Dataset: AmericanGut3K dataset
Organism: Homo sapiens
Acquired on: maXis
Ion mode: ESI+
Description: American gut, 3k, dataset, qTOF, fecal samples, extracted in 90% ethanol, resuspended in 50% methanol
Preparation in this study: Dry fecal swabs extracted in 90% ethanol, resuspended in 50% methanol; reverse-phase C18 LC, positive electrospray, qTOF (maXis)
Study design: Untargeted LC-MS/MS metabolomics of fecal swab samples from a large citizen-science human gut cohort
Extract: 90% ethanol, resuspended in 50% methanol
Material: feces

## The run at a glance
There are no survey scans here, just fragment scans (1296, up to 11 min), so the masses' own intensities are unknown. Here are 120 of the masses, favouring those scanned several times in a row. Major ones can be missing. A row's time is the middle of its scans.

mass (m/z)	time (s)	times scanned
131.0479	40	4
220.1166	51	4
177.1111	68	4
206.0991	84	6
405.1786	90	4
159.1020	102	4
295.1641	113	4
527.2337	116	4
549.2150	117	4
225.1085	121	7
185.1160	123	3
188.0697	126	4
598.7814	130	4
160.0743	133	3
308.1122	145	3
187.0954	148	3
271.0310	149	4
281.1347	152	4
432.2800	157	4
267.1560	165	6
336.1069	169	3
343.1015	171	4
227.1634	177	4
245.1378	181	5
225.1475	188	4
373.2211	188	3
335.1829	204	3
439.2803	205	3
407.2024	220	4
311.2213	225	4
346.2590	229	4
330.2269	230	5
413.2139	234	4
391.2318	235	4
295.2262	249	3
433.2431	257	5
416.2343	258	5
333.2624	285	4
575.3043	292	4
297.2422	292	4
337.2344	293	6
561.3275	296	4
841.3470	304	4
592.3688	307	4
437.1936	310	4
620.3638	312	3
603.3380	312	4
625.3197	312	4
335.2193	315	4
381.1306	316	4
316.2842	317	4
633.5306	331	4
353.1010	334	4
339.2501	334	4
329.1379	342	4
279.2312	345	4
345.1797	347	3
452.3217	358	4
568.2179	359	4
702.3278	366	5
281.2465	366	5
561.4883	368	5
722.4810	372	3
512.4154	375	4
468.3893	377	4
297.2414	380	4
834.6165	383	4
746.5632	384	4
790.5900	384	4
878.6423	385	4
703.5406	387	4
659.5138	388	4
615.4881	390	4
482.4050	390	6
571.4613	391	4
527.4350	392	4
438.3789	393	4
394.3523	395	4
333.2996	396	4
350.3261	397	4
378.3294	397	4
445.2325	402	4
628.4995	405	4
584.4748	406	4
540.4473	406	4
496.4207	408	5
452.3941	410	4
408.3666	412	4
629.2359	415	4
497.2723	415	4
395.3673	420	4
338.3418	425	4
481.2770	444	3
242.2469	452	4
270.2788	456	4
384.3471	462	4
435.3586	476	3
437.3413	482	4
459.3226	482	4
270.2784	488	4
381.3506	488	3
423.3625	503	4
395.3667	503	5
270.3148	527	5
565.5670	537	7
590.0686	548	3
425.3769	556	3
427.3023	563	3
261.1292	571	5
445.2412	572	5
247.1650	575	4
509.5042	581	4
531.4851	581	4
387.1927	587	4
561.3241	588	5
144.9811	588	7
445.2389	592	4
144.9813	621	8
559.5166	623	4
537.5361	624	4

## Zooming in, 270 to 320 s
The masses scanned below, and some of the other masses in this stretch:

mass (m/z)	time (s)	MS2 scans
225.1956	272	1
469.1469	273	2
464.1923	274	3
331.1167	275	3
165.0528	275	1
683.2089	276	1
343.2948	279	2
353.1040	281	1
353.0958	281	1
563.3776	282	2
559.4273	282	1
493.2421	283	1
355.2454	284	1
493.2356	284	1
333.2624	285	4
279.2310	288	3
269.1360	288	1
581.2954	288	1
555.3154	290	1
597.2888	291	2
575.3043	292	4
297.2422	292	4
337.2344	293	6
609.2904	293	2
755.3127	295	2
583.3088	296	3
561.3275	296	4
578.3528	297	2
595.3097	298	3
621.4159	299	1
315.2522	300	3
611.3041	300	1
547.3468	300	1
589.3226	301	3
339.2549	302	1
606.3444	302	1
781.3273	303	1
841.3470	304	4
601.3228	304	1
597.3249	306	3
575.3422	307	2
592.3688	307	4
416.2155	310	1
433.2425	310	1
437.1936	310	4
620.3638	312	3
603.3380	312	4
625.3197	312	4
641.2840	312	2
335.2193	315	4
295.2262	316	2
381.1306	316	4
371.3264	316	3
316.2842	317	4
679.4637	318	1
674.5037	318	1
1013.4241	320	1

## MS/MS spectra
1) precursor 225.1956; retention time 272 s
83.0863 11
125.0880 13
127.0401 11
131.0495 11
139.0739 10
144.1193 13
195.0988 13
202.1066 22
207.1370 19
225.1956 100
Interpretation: Ion formula C13H25N2O+; adduct and structure open. A better scan would help confirm this.

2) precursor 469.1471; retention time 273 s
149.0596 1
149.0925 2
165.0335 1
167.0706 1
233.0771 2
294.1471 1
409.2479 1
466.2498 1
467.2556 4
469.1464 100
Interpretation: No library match. No confident formula.

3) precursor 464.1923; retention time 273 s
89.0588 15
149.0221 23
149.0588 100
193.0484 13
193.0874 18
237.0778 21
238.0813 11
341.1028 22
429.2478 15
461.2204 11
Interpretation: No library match. No confident formula. Small ions: 89.0588 C4H9O2+. Often a marker: 89.0588 (polyethylene glycol unit); isomers are possible.

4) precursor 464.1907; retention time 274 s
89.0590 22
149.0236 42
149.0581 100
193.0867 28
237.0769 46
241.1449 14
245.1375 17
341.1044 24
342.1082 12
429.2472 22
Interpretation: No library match. No confident formula. Small ions: 89.0590 C4H9O2+. Often a marker: 89.0590 (polyethylene glycol unit); isomers are possible.

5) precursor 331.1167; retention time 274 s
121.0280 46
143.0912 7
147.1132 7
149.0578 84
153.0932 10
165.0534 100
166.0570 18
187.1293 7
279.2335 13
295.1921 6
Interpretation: C18H19O6+; most likely C18H18O6 as [M+H]+. No structure assigned. (p = 0.78).
Annotated peaks:
- 165.0534 = C9H9O3+
- 121.0280 = C7H5O2+

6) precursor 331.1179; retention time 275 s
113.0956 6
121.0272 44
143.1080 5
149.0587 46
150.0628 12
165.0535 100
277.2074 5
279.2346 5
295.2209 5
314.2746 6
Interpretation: C18H19O6+; most likely C18H18O6 as [M+H]+. No structure assigned. (p = 0.90). Class: Benzene and substituted derivatives. A better scan would help confirm this.
Candidates for C18H18O6 [M+H]+, with the chance of each:
- O=C(OCCOCCOC(=O)c1ccc(O)cc1)c1ccccc1 (in silico), p=14%
- O=C(OCCOCCOC(=O)c1ccccc1O)c1ccccc1 (in silico), p=5%
- not listed, p=81%
Annotated peaks:
- 165.0535 = C9H9O3+
- 149.0587 = C9H9O2+
- 121.0272 = C7H5O2+
- 113.0956 = C7H13O+

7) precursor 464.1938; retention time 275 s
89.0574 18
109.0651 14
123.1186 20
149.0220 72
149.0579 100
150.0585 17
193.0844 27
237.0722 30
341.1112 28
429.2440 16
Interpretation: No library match. No confident formula. Small ions: 109.0651 C7H9O+.

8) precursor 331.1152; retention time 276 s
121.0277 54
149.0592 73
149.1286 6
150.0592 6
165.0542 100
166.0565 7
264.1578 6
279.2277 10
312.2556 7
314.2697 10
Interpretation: Best ion formula, uncertain: C16H20NaO6+. (p = 0.63).
Annotated peaks:
- 165.0542 = C9H9O3+
- 149.0592 = C9H9O2+
- 121.0277 = C7H5O2+

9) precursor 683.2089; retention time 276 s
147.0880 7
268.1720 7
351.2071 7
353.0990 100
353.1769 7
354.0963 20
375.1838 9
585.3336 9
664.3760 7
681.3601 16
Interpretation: Comes out with scan 5, and together they fit one molecule, C18H18O6, as [M+H]+ there and [2M+Na]+ here. The ion is then C36H36NaO12+.

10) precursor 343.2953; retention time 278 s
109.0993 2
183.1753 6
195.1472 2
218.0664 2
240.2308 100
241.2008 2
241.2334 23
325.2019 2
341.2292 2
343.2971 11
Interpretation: Ion formula C19H39N2O3+; adduct and structure open. (p = 0.98). Class: Carboxylic acids and derivatives. A better scan would help confirm this.
Annotated peaks:
- 343.2971 = C19H39N2O3+ precursor
- 240.2308 = C15H30NO+

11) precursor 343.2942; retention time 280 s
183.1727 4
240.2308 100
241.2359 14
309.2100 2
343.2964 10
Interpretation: Ion formula C19H39N2O3+; adduct and structure open. (p = 0.98). Class: Carboxylic acids and derivatives. A better scan would help confirm this.
Annotated peaks:
- 343.2964 = C19H39N2O3+ precursor
- 240.2308 = C15H30NO+

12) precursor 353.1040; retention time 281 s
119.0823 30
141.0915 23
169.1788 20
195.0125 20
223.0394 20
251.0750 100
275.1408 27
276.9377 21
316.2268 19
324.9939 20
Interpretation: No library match. No confident formula. Small ions: 141.0915 C8H13O2+.

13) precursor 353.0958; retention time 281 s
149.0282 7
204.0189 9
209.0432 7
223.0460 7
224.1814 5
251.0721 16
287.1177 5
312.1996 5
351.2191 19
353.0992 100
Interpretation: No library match. No confident formula.

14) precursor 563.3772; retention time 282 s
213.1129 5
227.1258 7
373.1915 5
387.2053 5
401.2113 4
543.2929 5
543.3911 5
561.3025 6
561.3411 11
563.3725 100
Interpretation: Ion formula C27H56NaO10+; adduct and structure open. This ion alone may not settle the call.

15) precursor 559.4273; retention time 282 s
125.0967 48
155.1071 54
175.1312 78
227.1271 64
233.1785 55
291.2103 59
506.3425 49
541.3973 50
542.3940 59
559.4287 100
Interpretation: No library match. No confident formula. Small ions: 155.1071 C9H15O2+, 125.0967 C8H13O+.

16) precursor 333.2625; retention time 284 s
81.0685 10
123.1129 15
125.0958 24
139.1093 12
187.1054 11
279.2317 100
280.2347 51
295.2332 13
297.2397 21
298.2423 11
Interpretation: Ion formula C18H37O5+; adduct and structure open.

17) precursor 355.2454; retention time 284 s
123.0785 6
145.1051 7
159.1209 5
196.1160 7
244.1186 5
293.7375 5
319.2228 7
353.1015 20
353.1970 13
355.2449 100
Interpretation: Best ion formula, uncertain: C18H36NaO5+. This ion alone may not settle the call.

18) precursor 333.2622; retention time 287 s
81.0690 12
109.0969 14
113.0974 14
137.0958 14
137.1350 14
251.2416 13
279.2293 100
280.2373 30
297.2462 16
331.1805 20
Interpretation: Best ion formula, uncertain: C18H37O5+.

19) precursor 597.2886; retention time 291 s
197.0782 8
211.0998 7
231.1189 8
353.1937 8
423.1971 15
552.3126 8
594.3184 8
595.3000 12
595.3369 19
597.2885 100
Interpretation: Ion formula C28H46NaO12+; adduct and structure open. This ion alone may not settle the call.

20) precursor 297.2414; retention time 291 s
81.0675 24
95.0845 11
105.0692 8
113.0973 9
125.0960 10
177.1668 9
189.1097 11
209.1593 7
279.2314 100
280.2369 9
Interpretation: Ion formula C18H33O3+; adduct and structure open. A better scan would help confirm this. (p = 0.98).
Annotated peaks:
- 279.2314 = C18H31O2+ (H2O lost)
- 125.0960 = C8H13O+
- 105.0692 = C8H9+
- 95.0845 = C7H11+

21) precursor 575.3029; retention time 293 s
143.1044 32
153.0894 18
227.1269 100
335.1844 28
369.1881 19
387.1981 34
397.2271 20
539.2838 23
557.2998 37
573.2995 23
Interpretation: Best ion formula, uncertain: C28H47O12+. A better scan would help confirm this.

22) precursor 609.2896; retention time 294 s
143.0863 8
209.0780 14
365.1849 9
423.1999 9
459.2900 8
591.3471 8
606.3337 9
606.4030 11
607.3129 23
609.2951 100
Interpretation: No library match. No confident formula. Small ions: 143.0863 C11H11+.

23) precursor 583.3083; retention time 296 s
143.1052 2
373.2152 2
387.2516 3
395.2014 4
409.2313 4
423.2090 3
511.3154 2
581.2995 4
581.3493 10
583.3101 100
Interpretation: Ion formula C28H48NaO11+; adduct and structure open. This ion alone may not settle the call.

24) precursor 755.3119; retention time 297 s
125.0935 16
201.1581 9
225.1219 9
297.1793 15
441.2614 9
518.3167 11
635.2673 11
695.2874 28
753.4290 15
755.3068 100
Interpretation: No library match. No confident formula. Neutral losses: C2H4O2 to 695.2874.

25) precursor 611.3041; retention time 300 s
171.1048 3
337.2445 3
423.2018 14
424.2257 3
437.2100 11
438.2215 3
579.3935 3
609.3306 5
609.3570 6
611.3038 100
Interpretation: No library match. No confident formula.

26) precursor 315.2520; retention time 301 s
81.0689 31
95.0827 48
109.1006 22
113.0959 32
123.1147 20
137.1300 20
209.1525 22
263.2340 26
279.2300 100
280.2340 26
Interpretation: Ion formula C18H35O4+; adduct and structure open. (p = 1.00).
Annotated peaks:
- 279.2300 = C18H31O2+ (2 H2O lost)
- 113.0959 = C7H13O+
- 109.1006 = C8H13+
- 81.0689 = C6H9+

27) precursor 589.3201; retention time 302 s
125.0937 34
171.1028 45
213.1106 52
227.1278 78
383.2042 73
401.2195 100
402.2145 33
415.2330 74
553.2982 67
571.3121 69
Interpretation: Ion formula C29H49O12+; adduct and structure open. (p = 0.99). Class: Glycerolipids.
Annotated peaks:
- 571.3121 = C29H47O11+ (H2O lost)
- 553.2982 = C29H45O10+ (2 H2O lost)
- 415.2330 = C21H35O8+
- 383.2042 = C20H31O7+
- 227.1278 = C12H19O4+
- 213.1106 = C11H17O4+

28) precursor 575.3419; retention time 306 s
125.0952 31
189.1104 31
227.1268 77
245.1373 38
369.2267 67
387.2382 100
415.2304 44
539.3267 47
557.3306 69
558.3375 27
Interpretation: Best ion formula, uncertain: C29H51O11+.
Annotated peaks:
- 558.3375 = C29H50O10+•
- 557.3306 = C29H49O10+ (H2O lost)
- 415.2304 = C21H35O8+
- 387.2382 = C20H35O7+
- 369.2267 = C20H33O6+
- 245.1373 = C12H21O5+
- 227.1268 = C12H19O4+
- 125.0952 = C8H13O+

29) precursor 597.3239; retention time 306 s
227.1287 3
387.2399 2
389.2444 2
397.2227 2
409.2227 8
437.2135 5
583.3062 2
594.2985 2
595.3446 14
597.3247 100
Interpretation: Ion formula C29H50NaO11+; adduct and structure open. This ion alone may not settle the call.

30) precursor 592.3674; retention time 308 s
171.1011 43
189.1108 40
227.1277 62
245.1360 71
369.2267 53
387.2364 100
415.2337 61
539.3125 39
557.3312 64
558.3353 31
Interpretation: Best ion formula, uncertain: C29H54NO11+.
Annotated peaks:
- 557.3312 = C29H49O10+ (H2O + NH3 lost)
- 415.2337 = C21H35O8+
- 387.2364 = C20H35O7+
- 369.2267 = C20H33O6+
- 227.1277 = C12H19O4+
- 189.1108 = C9H17O4+
- 171.1011 = C9H15O3+

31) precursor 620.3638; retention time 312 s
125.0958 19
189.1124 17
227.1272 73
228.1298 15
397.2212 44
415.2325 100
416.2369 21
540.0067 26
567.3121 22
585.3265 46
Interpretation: Best ion formula, uncertain: C30H54NO12+.
Annotated peaks:
- 585.3265 = C30H49O11+ (H2O + NH3 lost)
- 567.3121 = C30H47O10+ (2 H2O + NH3 lost)
- 415.2325 = C21H35O8+
- 397.2212 = C21H33O7+
- 227.1272 = C12H19O4+
- 189.1124 = C9H17O4+
- 125.0958 = C8H13O+

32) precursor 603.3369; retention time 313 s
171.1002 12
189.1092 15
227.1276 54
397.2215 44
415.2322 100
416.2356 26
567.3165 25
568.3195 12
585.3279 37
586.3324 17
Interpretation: Best ion formula, uncertain: C30H51O12+.
Annotated peaks:
- 585.3279 = C30H49O11+ (H2O lost)
- 567.3165 = C30H47O10+ (2 H2O lost)
- 415.2322 = C21H35O8+
- 397.2215 = C21H33O7+
- 227.1276 = C12H19O4+
- 171.1002 = C9H15O3+

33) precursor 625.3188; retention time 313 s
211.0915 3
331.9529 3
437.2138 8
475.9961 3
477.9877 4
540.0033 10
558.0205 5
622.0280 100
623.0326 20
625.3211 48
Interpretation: Best ion formula, uncertain: C30H50NaO12+. This ion alone may not settle the call. Some main peaks are unassigned, so the spectrum may be mixed.

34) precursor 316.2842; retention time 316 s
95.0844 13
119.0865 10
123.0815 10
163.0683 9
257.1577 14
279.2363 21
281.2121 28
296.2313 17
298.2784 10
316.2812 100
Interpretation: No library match. No confident formula.

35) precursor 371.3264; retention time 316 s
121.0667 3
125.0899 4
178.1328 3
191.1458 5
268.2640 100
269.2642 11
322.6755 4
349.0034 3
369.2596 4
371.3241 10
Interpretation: Best ion formula, uncertain: C21H43N2O3+. (p = 0.82).
Annotated peaks:
- 371.3241 = C21H43N2O3+ precursor
- 268.2640 = C17H34NO+

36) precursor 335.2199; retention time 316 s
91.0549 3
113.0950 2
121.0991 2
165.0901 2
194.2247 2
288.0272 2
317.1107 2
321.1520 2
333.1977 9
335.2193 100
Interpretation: Best ion formula, uncertain: C20H31O4+. A better scan would help confirm this.

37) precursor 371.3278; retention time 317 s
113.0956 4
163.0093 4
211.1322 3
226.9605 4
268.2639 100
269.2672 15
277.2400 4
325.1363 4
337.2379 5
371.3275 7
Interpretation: Ion formula C21H43N2O3+; adduct and structure open. A better scan would help confirm this. (p = 0.93).
Annotated peaks:
- 371.3275 = C21H43N2O3+ precursor
- 268.2639 = C17H34NO+

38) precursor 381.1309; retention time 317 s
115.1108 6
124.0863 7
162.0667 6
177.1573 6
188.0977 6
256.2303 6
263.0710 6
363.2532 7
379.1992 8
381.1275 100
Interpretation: Best ion formula, uncertain: C20H22NaO6+.

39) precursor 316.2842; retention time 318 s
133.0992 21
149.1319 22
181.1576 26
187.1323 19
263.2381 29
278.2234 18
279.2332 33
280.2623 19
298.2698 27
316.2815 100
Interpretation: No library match. No confident formula. Neutral losses: 2 H2O to 280.2623.

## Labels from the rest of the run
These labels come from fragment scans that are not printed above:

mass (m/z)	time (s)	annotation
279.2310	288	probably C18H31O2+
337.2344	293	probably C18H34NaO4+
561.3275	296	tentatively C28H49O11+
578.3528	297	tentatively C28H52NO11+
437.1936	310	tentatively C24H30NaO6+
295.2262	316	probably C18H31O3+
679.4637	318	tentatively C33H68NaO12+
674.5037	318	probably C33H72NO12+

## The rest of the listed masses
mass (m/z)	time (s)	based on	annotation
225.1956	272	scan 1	probably C13H25N2O+
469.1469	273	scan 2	unknown
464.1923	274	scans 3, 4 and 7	unknown
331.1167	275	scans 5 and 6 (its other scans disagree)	probably C18H18O6 [M+H]+
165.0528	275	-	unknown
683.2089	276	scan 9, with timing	probably [2M+Na]+ of the molecule that gives 331.1167 (C18H18O6)
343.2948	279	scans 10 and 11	probably C19H39N2O3+
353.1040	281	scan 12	unknown
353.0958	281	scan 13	unknown
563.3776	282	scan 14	probably C27H56NaO10+
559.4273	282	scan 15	unknown
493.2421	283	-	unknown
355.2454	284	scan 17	tentatively C18H36NaO5+
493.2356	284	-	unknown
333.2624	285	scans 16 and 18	probably C18H37O5+
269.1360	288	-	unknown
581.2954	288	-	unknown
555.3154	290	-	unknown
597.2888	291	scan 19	probably C28H46NaO12+
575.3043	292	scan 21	tentatively C28H47O12+
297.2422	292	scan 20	probably C18H33O3+
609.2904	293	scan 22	unknown
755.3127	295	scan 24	unknown
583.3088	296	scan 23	probably C28H48NaO11+
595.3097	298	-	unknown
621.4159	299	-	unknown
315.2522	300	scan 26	C18H35O4+
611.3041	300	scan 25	unknown
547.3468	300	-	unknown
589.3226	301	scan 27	C29H49O12+
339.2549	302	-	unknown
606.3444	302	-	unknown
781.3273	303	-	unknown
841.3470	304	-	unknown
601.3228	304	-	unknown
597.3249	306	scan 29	probably C29H50NaO11+
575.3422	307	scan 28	tentatively C29H51O11+
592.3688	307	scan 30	tentatively C29H54NO11+
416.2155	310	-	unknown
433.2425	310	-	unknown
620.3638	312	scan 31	tentatively C30H54NO12+
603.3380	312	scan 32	tentatively C30H51O12+
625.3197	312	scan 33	tentatively C30H50NaO12+ (the spectrum may be mixed)
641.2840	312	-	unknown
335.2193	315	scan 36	tentatively C20H31O4+
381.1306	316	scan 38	tentatively C20H22NaO6+
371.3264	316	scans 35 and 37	tentatively C21H43N2O3+
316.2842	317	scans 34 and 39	unknown
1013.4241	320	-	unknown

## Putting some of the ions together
- At 275 s, 2 masses probably come from one molecule, C18H18O6: 331.1167 [M+H]+ and 683.2089 [2M+Na]+.